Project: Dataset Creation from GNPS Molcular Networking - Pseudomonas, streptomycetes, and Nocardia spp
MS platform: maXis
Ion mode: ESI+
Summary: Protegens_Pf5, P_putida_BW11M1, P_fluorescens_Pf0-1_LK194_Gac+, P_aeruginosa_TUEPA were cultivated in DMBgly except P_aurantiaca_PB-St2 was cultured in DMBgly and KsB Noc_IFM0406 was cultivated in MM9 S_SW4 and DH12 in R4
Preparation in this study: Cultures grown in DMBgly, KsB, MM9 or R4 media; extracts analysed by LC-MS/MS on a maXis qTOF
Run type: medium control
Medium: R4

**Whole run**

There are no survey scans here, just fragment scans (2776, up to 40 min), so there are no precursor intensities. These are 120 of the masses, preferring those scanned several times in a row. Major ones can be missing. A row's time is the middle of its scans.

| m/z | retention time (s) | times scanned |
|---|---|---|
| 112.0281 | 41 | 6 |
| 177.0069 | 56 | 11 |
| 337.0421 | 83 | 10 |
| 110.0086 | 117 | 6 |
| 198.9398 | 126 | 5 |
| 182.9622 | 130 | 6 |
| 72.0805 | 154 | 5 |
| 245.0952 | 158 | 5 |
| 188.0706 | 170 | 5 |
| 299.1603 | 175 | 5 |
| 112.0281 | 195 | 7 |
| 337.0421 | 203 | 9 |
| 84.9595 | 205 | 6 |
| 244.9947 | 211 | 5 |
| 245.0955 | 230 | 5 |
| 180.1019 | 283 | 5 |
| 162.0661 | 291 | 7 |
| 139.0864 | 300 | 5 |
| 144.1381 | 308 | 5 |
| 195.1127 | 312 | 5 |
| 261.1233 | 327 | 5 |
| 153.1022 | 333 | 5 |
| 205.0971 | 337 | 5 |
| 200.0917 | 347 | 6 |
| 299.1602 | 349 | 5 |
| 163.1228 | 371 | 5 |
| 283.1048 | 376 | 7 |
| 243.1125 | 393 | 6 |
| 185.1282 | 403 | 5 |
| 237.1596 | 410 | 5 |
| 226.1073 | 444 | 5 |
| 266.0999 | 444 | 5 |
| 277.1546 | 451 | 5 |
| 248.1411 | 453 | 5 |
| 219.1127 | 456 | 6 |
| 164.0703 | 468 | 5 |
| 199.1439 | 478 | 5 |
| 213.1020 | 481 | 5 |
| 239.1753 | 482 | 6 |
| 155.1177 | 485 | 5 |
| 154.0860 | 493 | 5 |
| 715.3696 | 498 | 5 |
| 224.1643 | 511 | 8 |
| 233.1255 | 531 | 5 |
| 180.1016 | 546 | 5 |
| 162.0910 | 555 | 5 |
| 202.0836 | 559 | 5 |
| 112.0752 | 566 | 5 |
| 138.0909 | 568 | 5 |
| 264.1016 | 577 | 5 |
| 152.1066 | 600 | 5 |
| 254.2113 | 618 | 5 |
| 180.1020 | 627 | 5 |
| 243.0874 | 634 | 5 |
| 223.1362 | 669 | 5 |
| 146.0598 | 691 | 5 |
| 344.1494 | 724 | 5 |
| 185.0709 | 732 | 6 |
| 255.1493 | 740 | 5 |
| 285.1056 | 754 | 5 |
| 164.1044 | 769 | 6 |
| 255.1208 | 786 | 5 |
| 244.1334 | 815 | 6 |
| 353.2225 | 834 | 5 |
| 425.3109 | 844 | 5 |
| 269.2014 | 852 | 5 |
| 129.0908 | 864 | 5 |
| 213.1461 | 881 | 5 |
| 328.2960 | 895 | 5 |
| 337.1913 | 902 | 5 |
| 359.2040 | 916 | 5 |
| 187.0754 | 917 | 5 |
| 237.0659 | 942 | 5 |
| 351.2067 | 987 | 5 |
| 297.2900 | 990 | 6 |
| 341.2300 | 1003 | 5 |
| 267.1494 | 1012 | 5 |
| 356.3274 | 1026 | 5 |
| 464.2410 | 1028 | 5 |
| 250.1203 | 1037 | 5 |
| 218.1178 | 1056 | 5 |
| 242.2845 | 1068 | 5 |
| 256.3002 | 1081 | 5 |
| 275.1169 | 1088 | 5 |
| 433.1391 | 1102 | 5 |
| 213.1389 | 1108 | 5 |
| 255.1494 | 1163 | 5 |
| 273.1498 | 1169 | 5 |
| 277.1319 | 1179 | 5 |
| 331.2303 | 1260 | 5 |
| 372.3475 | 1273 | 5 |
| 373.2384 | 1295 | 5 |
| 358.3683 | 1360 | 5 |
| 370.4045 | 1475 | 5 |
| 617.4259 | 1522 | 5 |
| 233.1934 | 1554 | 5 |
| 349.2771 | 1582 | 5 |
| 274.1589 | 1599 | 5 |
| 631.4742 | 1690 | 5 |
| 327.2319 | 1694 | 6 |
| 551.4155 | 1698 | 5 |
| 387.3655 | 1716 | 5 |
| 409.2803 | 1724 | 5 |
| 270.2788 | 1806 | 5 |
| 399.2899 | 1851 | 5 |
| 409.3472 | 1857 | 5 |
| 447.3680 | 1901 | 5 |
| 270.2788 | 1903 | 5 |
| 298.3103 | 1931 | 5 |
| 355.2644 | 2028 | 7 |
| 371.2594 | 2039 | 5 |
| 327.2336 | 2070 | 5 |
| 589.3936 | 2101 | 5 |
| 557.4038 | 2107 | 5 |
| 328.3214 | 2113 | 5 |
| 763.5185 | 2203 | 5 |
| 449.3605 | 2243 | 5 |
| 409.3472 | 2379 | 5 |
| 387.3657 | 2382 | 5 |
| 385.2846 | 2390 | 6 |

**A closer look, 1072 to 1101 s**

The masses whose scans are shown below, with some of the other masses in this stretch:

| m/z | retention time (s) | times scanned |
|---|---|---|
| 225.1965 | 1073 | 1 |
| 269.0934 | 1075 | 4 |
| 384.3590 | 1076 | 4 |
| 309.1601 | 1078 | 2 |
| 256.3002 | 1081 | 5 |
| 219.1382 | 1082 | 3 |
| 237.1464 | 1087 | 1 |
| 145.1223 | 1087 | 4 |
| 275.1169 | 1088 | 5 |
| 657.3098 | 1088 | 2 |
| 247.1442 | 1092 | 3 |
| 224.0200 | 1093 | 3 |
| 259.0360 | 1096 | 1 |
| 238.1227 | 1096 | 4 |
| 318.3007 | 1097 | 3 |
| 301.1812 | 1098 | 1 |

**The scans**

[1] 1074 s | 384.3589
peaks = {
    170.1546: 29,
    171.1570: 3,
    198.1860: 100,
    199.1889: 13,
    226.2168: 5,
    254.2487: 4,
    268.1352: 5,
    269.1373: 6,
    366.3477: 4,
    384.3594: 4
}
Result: Likely formula C22H45N3O2 ([M+H]+, ion C22H46N3O2+). (p = 0.96). Class: Fatty Acyls.
Possible structures for C22H45N3O2 [M+H]+ (probability): CCCCCCCCCC(=O)NCCNCCNC(=O)CCCCCCC (in silico) (0.12); not listed (0.88)
Peaks: 384.3594 = C22H46N3O2+ precursor; 226.2168 = C14H28NO+; 198.1860 = C12H24NO+; 170.1546 = C10H20NO+

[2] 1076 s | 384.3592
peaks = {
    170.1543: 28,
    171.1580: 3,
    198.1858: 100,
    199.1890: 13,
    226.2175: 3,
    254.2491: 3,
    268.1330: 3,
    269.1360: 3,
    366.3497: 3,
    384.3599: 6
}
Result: Likely formula C22H45N3O2 ([M+H]+, ion C22H46N3O2+). (p = 0.96). Class: Fatty Acyls.
Possible structures for C22H45N3O2 [M+H]+ (probability): CCCCCCCCCC(=O)NCCNCCNC(=O)CCCCCCC (in silico) (0.12); not listed (0.88)
Peaks: 384.3599 = C22H46N3O2+ precursor; 198.1858 = C12H24NO+; 170.1543 = C10H20NO+

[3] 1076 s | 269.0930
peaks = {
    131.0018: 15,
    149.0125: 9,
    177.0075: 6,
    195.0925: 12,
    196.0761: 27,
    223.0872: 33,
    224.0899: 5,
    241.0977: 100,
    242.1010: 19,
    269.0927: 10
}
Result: Neutral losses: CO to 241.0977, CH2O2 to 223.0872, C2H2O3 to 195.0925. Ranked ion formulas (unconfirmed): C15H13N2O3+ 0.71. If right, neutral C15H12N2O3, [M+H]+. If C15H13N2O3+: assigned ions: 241.0977 C14H13N2O2+, 223.0872 C14H11N2O+, 196.0761 C13H10NO+, 195.0925 C13H11N2+.

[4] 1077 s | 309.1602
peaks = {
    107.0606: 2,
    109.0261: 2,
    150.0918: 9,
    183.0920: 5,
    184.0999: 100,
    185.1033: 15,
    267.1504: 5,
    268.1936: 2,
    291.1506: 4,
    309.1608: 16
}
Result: Likely formula C19H20N2O2 ([M+H]+, ion C19H21N2O2+). (p = 0.92).
Peaks: 309.1608 = C19H21N2O2+ precursor; 291.1506 = C19H19N2O+ loss of H2O; 267.1504 = C17H19N2O+ loss of C2H2O; 184.0999 = C12H12N2+•; 183.0920 = C12H11N2+; 150.0918 = C9H12NO+

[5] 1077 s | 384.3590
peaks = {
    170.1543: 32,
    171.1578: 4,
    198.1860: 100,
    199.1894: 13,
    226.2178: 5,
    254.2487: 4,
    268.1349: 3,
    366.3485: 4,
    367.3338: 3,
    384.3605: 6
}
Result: Likely formula C22H45N3O2 ([M+H]+, ion C22H46N3O2+). (p = 0.96). Class: Fatty Acyls.
Possible structures for C22H45N3O2 [M+H]+ (probability): CCCCCCCCCC(=O)NCCNCCNC(=O)CCCCCCC (in silico) (0.12); not listed (0.88)
Peaks: 384.3605 = C22H46N3O2+ precursor; 226.2178 = C14H28NO+; 198.1860 = C12H24NO+; 170.1543 = C10H20NO+

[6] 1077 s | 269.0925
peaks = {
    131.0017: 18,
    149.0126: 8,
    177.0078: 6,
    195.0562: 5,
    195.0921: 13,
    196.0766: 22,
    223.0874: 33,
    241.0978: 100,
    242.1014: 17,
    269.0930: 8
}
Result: Neutral losses: CO to 241.0978, CH2O2 to 223.0874, C2H2O3 to 195.0921. Ranked ion formulas (unconfirmed): C15H13N2O3+ 0.82. If right, neutral C15H12N2O3, [M+H]+. If C15H13N2O3+: peaks explained: 241.0978 C14H13N2O2+, 223.0874 C14H11N2O+, 196.0766 C13H10NO+, 195.0921 C13H11N2+, 195.0562 C12H7N2O+.

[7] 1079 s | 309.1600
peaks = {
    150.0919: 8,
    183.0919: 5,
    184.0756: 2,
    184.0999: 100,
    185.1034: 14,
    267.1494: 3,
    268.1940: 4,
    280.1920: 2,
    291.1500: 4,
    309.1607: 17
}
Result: Likely formula C19H20N2O2 ([M+H]+, ion C19H21N2O2+). (p = 0.91).
Peaks: 309.1607 = C19H21N2O2+ precursor; 291.1500 = C19H19N2O+ loss of H2O; 184.0999 = C12H12N2+•; 183.0919 = C12H11N2+; 150.0919 = C9H12NO+

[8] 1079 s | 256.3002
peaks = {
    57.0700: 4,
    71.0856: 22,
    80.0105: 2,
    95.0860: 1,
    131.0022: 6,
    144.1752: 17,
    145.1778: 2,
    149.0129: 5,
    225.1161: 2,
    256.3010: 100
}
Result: Composition C17H38N+; not identified further. (p = 1.00). Class: Organonitrogen compounds.
Peaks: 256.3010 = C17H38N+ precursor; 144.1752 = C9H22N+; 71.0856 = C5H11+; 57.0700 = C4H9+

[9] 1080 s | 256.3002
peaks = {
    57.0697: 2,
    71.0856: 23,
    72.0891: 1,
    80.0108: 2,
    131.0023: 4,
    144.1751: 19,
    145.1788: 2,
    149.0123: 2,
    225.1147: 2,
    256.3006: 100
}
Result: Composition C17H38N+; not identified further. (p = 1.00). Class: Organonitrogen compounds.
Peaks: 256.3006 = C17H38N+ precursor; 144.1751 = C9H22N+; 71.0856 = C5H11+; 57.0697 = C4H9+

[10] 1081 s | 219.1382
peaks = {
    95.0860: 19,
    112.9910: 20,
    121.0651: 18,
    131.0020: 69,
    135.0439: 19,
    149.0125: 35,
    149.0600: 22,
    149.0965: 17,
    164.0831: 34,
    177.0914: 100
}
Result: Likely formula C14H18O2 ([M+H]+, ion C14H19O2+). (p = 0.89).
Peaks: 177.0914 = C11H13O2+ loss of C3H6; 164.0831 = C10H12O2+•; 149.0965 = C10H13O+ loss of C4H6O; 149.0600 = C9H9O2+ loss of C5H10; 135.0439 = C8H7O2+ loss of C6H12; 121.0651 = C8H9O+ loss of C6H10O; 95.0860 = C7H11+

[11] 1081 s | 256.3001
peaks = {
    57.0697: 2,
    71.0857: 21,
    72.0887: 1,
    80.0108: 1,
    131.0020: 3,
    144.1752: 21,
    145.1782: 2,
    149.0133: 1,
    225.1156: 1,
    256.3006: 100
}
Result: Composition C17H38N+; not identified further. (p = 1.00). Class: Organonitrogen compounds.
Peaks: 256.3006 = C17H38N+ precursor; 144.1752 = C9H22N+; 71.0857 = C5H11+; 57.0697 = C4H9+

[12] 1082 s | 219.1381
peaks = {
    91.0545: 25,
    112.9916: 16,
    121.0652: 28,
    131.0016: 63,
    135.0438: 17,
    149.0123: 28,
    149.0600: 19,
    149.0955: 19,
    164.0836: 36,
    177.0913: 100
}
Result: Likely formula C14H18O2 ([M+H]+, ion C14H19O2+). (p = 0.89).
Peaks: 177.0913 = C11H13O2+ loss of C3H6; 164.0836 = C10H12O2+•; 149.0955 = C10H13O+ loss of C4H6O; 149.0600 = C9H9O2+ loss of C5H10; 135.0438 = C8H7O2+ loss of C6H12; 121.0652 = C8H9O+ loss of C6H10O; 91.0545 = C7H7+

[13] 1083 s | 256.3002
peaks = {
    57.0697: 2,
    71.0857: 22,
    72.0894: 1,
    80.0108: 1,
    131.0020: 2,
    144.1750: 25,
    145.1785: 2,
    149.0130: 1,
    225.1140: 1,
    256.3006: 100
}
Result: Composition C17H38N+; not identified further. (p = 1.00). Class: Organonitrogen compounds.
Peaks: 256.3006 = C17H38N+ precursor; 144.1750 = C9H22N+; 71.0857 = C5H11+; 57.0697 = C4H9+

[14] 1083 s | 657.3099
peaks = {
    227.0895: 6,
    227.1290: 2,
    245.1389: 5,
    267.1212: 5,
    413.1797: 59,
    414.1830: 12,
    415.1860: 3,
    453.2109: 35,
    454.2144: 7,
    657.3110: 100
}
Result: Tentative composition C30H50NaO14+. (p = 0.51).
Peaks: 657.3110 = C30H50NaO14+ precursor; 267.1212 = C12H20NaO5+; 245.1389 = C12H21O5+; 227.0895 = C9H16NaO5+

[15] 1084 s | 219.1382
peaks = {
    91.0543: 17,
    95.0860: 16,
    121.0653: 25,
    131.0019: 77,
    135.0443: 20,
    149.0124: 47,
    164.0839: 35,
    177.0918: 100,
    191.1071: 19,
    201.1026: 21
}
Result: Likely formula C14H18O2 ([M+H]+, ion C14H19O2+). (p = 0.88).
Peaks: 191.1071 = C12H15O2+ loss of C2H4; 177.0918 = C11H13O2+ loss of C3H6; 164.0839 = C10H12O2+•; 135.0443 = C8H7O2+ loss of C6H12; 121.0653 = C8H9O+ loss of C6H10O; 95.0860 = C7H11+; 91.0543 = C7H7+

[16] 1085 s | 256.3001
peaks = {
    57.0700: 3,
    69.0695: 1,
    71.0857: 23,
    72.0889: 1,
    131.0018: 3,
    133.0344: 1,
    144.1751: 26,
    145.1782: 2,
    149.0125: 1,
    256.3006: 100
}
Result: Composition C17H38N+; not identified further. (p = 1.00).
Peaks: 256.3006 = C17H38N+ precursor; 144.1751 = C9H22N+; 71.0857 = C5H11+; 57.0700 = C4H9+

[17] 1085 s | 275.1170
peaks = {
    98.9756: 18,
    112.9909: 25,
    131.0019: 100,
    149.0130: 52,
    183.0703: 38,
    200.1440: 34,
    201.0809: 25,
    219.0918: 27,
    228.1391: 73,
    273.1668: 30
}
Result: Tentative composition C18H15N2O+. A better scan would help confirm this. Much of the strong signal is not assigned to this ion.

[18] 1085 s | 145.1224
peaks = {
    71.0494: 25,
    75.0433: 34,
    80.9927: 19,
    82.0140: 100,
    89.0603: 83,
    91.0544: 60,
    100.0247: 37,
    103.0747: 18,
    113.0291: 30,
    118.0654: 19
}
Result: Likely formula C8H16O2 ([M+H]+, ion C8H17O2+). Much of the strong signal is not assigned to this ion.

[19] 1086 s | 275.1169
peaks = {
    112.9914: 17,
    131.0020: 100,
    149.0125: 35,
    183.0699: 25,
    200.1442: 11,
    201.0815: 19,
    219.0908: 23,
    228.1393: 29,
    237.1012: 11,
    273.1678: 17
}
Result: Composition C18H15N2O+; not identified further. A better scan would help confirm this. Much of the strong signal is not assigned to this ion.

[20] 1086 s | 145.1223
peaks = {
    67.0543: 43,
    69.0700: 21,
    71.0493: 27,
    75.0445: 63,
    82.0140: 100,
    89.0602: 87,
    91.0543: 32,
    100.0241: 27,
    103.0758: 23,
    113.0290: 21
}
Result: Likely formula C8H16O2 ([M+H]+, ion C8H17O2+). (p = 0.98).
Possible structures for C8H16O2 [M+H]+ (probability): octanoate, CCCCCCCC(=O)O (0.14); 6-Methylheptanoic acid, CC(C)CCCCC(=O)O (0.07); 5-Methylheptanoic acid, CCC(C)CCCC(=O)O (0.03); not listed (0.76)
Peaks: 103.0758 = C5H11O2+ loss of C3H6; 75.0445 = C3H7O2+ loss of C5H10; 71.0493 = C4H7O+ loss of C4H10O; 69.0700 = C5H9+ loss of C3H8O2; 67.0543 = C5H7+

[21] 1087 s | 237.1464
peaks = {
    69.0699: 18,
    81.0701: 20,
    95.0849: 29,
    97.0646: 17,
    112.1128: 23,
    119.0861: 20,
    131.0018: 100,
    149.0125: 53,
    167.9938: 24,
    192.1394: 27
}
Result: Fragments with one fitting formula: 112.1128 C7H14N+, 95.0849 C7H11+, 81.0701 C6H9+, 69.0699 C5H9+.

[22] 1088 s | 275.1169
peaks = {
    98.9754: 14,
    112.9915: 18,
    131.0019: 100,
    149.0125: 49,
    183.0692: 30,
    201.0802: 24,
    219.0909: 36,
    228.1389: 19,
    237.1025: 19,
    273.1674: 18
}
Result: Composition C18H15N2O+; not identified further. A better scan would help confirm this. Much of the strong signal is not assigned to this ion.

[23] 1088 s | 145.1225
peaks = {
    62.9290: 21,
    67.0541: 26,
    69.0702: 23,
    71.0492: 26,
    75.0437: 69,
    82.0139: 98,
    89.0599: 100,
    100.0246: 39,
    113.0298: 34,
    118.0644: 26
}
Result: Likely formula C8H16O2 ([M+H]+, ion C8H17O2+). (p = 0.97).
Possible structures for C8H16O2 [M+H]+ (probability): octanoate, CCCCCCCC(=O)O (0.14); 6-Methylheptanoic acid, CC(C)CCCCC(=O)O (0.07); 5-Methylheptanoic acid, CCC(C)CCCC(=O)O (0.03); not listed (0.76)
Peaks: 75.0437 = C3H7O2+ loss of C5H10; 71.0492 = C4H7O+ loss of C4H10O; 69.0702 = C5H9+ loss of C3H8O2; 67.0541 = C5H7+

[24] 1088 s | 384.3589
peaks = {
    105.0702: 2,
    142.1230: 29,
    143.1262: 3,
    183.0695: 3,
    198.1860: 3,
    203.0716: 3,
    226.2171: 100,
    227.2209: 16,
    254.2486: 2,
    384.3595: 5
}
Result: Tentative composition C22H46N3O2+. (p = 0.51).
Peaks: 384.3595 = C22H46N3O2+ precursor; 226.2171 = C14H28NO+; 142.1230 = C8H16NO+

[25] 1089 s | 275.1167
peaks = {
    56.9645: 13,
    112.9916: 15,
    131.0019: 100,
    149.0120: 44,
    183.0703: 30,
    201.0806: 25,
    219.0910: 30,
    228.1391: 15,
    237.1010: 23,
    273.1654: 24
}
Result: Composition C18H15N2O+; not identified further. A better scan would help confirm this. Much of the strong signal is not assigned to this ion.

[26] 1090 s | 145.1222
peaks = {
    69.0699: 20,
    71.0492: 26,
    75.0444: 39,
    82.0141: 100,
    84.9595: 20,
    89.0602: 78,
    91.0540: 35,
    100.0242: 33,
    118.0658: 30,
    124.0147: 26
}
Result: Likely formula C8H16O2 ([M+H]+, ion C8H17O2+). Much of the strong signal is not assigned to this ion.

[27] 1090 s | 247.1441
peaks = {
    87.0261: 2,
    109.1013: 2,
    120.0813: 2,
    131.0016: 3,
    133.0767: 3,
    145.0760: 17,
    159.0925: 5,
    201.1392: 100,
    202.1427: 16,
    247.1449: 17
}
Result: Composition C14H19N2O2+; not identified further. (p = 0.98). Class: Carboxylic acids and derivatives.
Peaks: 247.1449 = C14H19N2O2+ precursor; 201.1392 = C13H17N2+ loss of CH2O2; 159.0925 = C10H11N2+ loss of C4H8O2; 145.0760 = C9H9N2+

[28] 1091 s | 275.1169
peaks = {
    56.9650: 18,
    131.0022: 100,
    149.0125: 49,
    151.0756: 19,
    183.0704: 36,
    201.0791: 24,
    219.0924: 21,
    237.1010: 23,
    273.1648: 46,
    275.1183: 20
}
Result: Composition C18H15N2O+; not identified further. A better scan would help confirm this. Much of the strong signal is not assigned to this ion.

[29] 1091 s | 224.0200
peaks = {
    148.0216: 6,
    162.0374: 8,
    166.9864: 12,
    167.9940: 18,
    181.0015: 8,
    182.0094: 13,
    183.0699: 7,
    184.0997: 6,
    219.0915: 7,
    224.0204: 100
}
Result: Likely formula C10H9NOS2 ([M+H]+, ion C10H10NOS2+). (p = 0.84). Class: Benzothiazoles.
Possible structures for C10H9NOS2 [M+H]+ (probability): 1-(1,3-benzothiazol-2-ylsulfanyl)propan-2-one, CC(=O)CSc1nc2ccccc2s1 (0.43); CSc1sc(C#N)c2c1C(=O)CCC2 (0.03); not listed (0.54)
Peaks: 224.0204 = C10H10NOS2+ precursor; 182.0094 = C8H8NS2+ loss of C2H2O; 181.0015 = C8H7NS2+•; 167.9940 = C7H6NS2+ loss of C3H4O; 166.9864 = C7H5NS2+•; 162.0374 = C9H8NS+ loss of CH2OS; 148.0216 = C8H6NS+ loss of C2H4OS

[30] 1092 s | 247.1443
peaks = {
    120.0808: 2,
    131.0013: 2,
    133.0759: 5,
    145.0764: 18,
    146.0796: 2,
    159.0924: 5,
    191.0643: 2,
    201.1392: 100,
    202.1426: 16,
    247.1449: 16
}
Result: Composition C14H19N2O2+; not identified further. (p = 0.98). Class: Carboxylic acids and derivatives.
Peaks: 247.1449 = C14H19N2O2+ precursor; 201.1392 = C13H17N2+ loss of CH2O2; 159.0924 = C10H11N2+ loss of C4H8O2; 145.0764 = C9H9N2+; 133.0759 = C8H9N2+

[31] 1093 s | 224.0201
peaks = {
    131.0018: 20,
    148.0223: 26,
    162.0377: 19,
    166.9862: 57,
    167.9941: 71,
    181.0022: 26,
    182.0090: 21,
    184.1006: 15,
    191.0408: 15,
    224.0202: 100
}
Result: [M+H]+ of C10H9NOS2, probably 1-(1,3-benzothiazol-2-ylsulfanyl)propan-2-one, CC(=O)CSc1nc2ccccc2s1. (p = 0.70). Class: Benzothiazoles.
Possible structures for C10H9NOS2 [M+H]+ (probability): 1-(1,3-benzothiazol-2-ylsulfanyl)propan-2-one, CC(=O)CSc1nc2ccccc2s1 (0.70); not listed (0.30)
Peaks: 224.0202 = C10H10NOS2+ precursor; 191.0408 = C10H9NOS+•; 182.0090 = C8H8NS2+ loss of C2H2O; 181.0022 = C8H7NS2+•; 167.9941 = C7H6NS2+ from *Sc1nc2ccccc2s1; 166.9862 = C7H5NS2+•; 162.0377 = C9H8NS+ loss of CH2OS; 148.0223 = C8H6NS+ loss of C2H4OS

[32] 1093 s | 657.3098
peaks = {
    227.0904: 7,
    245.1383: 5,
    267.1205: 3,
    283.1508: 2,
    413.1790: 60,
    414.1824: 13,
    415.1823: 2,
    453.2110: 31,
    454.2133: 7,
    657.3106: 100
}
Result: Tentative composition C30H50NaO14+. (p = 0.51).
Peaks: 657.3106 = C30H50NaO14+ precursor; 267.1205 = C12H20NaO5+; 245.1383 = C12H21O5+; 227.0904 = C9H16NaO5+

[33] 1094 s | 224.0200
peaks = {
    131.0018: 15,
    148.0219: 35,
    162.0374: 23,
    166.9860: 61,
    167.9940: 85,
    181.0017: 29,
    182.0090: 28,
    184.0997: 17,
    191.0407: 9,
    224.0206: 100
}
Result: [M+H]+ of C10H9NOS2, probably 1-(1,3-benzothiazol-2-ylsulfanyl)propan-2-one, CC(=O)CSc1nc2ccccc2s1. (p = 0.72).
Possible structures for C10H9NOS2 [M+H]+ (probability): 1-(1,3-benzothiazol-2-ylsulfanyl)propan-2-one, CC(=O)CSc1nc2ccccc2s1 (0.72); not listed (0.28)
Peaks: 224.0206 = C10H10NOS2+ precursor; 191.0407 = C10H9NOS+•; 182.0090 = C8H8NS2+ loss of C2H2O; 181.0017 = C8H7NS2+•; 167.9940 = C7H6NS2+ from *Sc1nc2ccccc2s1; 166.9860 = C7H5NS2+•; 162.0374 = C9H8NS+ loss of CH2OS; 148.0219 = C8H6NS+ loss of C2H4OS

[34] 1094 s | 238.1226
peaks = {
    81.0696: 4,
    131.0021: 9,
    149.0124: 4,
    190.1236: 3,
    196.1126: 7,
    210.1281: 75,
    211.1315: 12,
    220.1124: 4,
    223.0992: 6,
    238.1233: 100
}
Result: Tentative composition C16H16NO+. (p = 0.63).
Peaks: 238.1233 = C16H16NO+ precursor; 220.1124 = C16H14N+ loss of H2O; 210.1281 = C15H16N+ loss of CO; 196.1126 = C14H14N+ loss of C2H2O; 81.0696 = C6H9+

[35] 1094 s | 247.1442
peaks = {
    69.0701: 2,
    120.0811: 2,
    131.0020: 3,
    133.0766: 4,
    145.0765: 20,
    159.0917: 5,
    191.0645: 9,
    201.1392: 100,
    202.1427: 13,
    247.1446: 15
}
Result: Composition C14H19N2O2+; not identified further. (p = 0.98). Class: Carboxylic acids and derivatives.
Peaks: 247.1446 = C14H19N2O2+ precursor; 201.1392 = C13H17N2+ loss of CH2O2; 159.0917 = C10H11N2+ loss of C4H8O2; 145.0765 = C9H9N2+

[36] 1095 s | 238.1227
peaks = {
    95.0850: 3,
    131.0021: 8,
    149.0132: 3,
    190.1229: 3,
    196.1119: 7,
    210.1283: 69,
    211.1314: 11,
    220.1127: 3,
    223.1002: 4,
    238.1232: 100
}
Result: Tentative composition C16H16NO+. (p = 0.63).
Peaks: 238.1232 = C16H16NO+ precursor; 220.1127 = C16H14N+ loss of H2O; 210.1283 = C15H16N+ loss of CO; 196.1119 = C14H14N+ loss of C2H2O

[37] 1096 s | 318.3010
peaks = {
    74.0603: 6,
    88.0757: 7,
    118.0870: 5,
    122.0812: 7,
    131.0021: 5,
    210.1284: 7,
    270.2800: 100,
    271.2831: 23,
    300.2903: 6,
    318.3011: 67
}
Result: Composition C18H40NO3+; not identified further. (p = 0.99).
Possible structures for C18H39NO3 [M+H]+ (probability): N,N-bis(2-hydroxyethyl)tetradecan-1-amine oxide, CCCCCCCCCCCCCC[N+]([O-])(CCO)CCO (0.27); not listed (0.73)
Peaks: 318.3011 = C18H40NO3+ precursor; 300.2903 = C18H38NO2+ loss of H2O; 270.2800 = C17H36NO+ loss of CH4O2; 122.0812 = C4H12NO3+; 118.0870 = C5H12NO2+; 88.0757 = C4H10NO+; 74.0603 = C3H8NO+

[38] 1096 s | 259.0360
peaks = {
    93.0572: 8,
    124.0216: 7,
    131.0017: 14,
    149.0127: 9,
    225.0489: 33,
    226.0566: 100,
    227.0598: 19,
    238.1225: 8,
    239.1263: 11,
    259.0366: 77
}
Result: Likely formula C13H10N2S2 ([M+H]+, ion C13H11N2S2+). (p = 0.87).
Possible structures for C13H10N2S2 [M+H]+ (probability): 2-(pyridin-2-ylmethylsulfanyl)-1,3-benzothiazole, c1ccc(CSc2nc3ccccc3s2)nc1 (0.31); 2-(pyridin-4-ylmethylsulfanyl)-1,3-benzothiazole, c1ccc2sc(SCc3ccncc3)nc2c1 (0.07); 2-(pyridin-3-ylmethylsulfanyl)-1,3-benzothiazole, c1cncc(CSc2nc3ccccc3s2)c1 (0.04); not listed (0.58)
Peaks: 259.0366 = C13H11N2S2+ precursor; 226.0566 = C13H10N2S+•; 225.0489 = C13H9N2S+ loss of H2S; 124.0216 = C6H6NS+

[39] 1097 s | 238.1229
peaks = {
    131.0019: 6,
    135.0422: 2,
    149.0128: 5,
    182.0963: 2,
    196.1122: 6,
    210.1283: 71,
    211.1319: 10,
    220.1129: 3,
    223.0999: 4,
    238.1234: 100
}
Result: Tentative composition C16H16NO+. (p = 0.63).
Peaks: 238.1234 = C16H16NO+ precursor; 220.1129 = C16H14N+ loss of H2O; 210.1283 = C15H16N+ loss of CO; 196.1122 = C14H14N+ loss of C2H2O

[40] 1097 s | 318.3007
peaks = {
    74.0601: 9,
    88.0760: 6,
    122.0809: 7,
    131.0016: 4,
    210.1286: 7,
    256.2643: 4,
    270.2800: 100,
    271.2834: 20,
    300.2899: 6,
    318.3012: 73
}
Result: Tentative composition C18H40NO3+. (p = 0.87).
Peaks: 318.3012 = C18H40NO3+ precursor; 300.2899 = C18H38NO2+ loss of H2O; 270.2800 = C17H36NO+ loss of CH4O2; 122.0809 = C4H12NO3+; 88.0760 = C4H10NO+; 74.0601 = C3H8NO+

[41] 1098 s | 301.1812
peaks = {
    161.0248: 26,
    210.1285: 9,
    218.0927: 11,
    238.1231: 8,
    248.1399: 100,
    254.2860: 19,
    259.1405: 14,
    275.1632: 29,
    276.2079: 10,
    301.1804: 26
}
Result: Ranked ion formulas (unconfirmed): C19H25O3+ 0.15.

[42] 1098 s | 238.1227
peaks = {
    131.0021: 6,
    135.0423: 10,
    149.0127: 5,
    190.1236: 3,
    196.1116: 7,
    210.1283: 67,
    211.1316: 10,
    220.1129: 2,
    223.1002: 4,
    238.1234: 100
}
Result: Tentative composition C16H16NO+. (p = 0.63).
Peaks: 238.1234 = C16H16NO+ precursor; 210.1283 = C15H16N+ loss of CO; 196.1116 = C14H14N+ loss of C2H2O

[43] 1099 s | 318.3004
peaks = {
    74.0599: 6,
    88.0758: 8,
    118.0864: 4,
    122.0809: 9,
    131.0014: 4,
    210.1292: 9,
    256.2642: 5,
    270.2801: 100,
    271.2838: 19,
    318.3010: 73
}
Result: Composition C18H40NO3+; not identified further. (p = 0.99).
Possible structures for C18H39NO3 [M+H]+ (probability): N,N-bis(2-hydroxyethyl)tetradecan-1-amine oxide, CCCCCCCCCCCCCC[N+]([O-])(CCO)CCO (0.27); not listed (0.73)
Peaks: 318.3010 = C18H40NO3+ precursor; 270.2801 = C17H36NO+ loss of CH4O2; 256.2642 = C16H34NO+ loss of C2H6O2; 122.0809 = C4H12NO3+; 118.0864 = C5H12NO2+; 88.0758 = C4H10NO+; 74.0599 = C3H8NO+

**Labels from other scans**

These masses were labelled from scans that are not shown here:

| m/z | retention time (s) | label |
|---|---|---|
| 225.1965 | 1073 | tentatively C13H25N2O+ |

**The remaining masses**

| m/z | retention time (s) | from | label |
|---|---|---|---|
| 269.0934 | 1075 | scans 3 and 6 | no label |
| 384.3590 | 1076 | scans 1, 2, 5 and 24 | probably C22H45N3O2 [M+H]+ |
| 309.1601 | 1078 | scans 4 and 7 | probably C19H20N2O2 [M+H]+ |
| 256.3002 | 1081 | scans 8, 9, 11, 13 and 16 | C17H38N+ |
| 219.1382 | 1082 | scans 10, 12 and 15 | probably C14H18O2 [M+H]+ |
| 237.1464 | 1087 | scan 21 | no label |
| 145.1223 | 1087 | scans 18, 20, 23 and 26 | probably C8H16O2 [M+H]+ (the spectrum may be mixed) |
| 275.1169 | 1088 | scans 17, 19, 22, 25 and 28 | tentatively C18H15N2O+ (the spectrum may be mixed) |
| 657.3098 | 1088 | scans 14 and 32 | tentatively C30H50NaO14+ |
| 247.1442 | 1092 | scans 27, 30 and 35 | C14H19N2O2+ |
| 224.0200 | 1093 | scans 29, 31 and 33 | likely 1-(1,3-benzothiazol-2-ylsulfanyl)propan-2-one, C10H9NOS2 [M+H]+, usually a lab contaminant |
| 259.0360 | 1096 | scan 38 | probably C13H10N2S2 [M+H]+ |
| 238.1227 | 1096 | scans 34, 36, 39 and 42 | tentatively C16H16NO+ |
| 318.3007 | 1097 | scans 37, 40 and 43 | C18H40NO3+ |
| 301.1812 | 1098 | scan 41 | no label |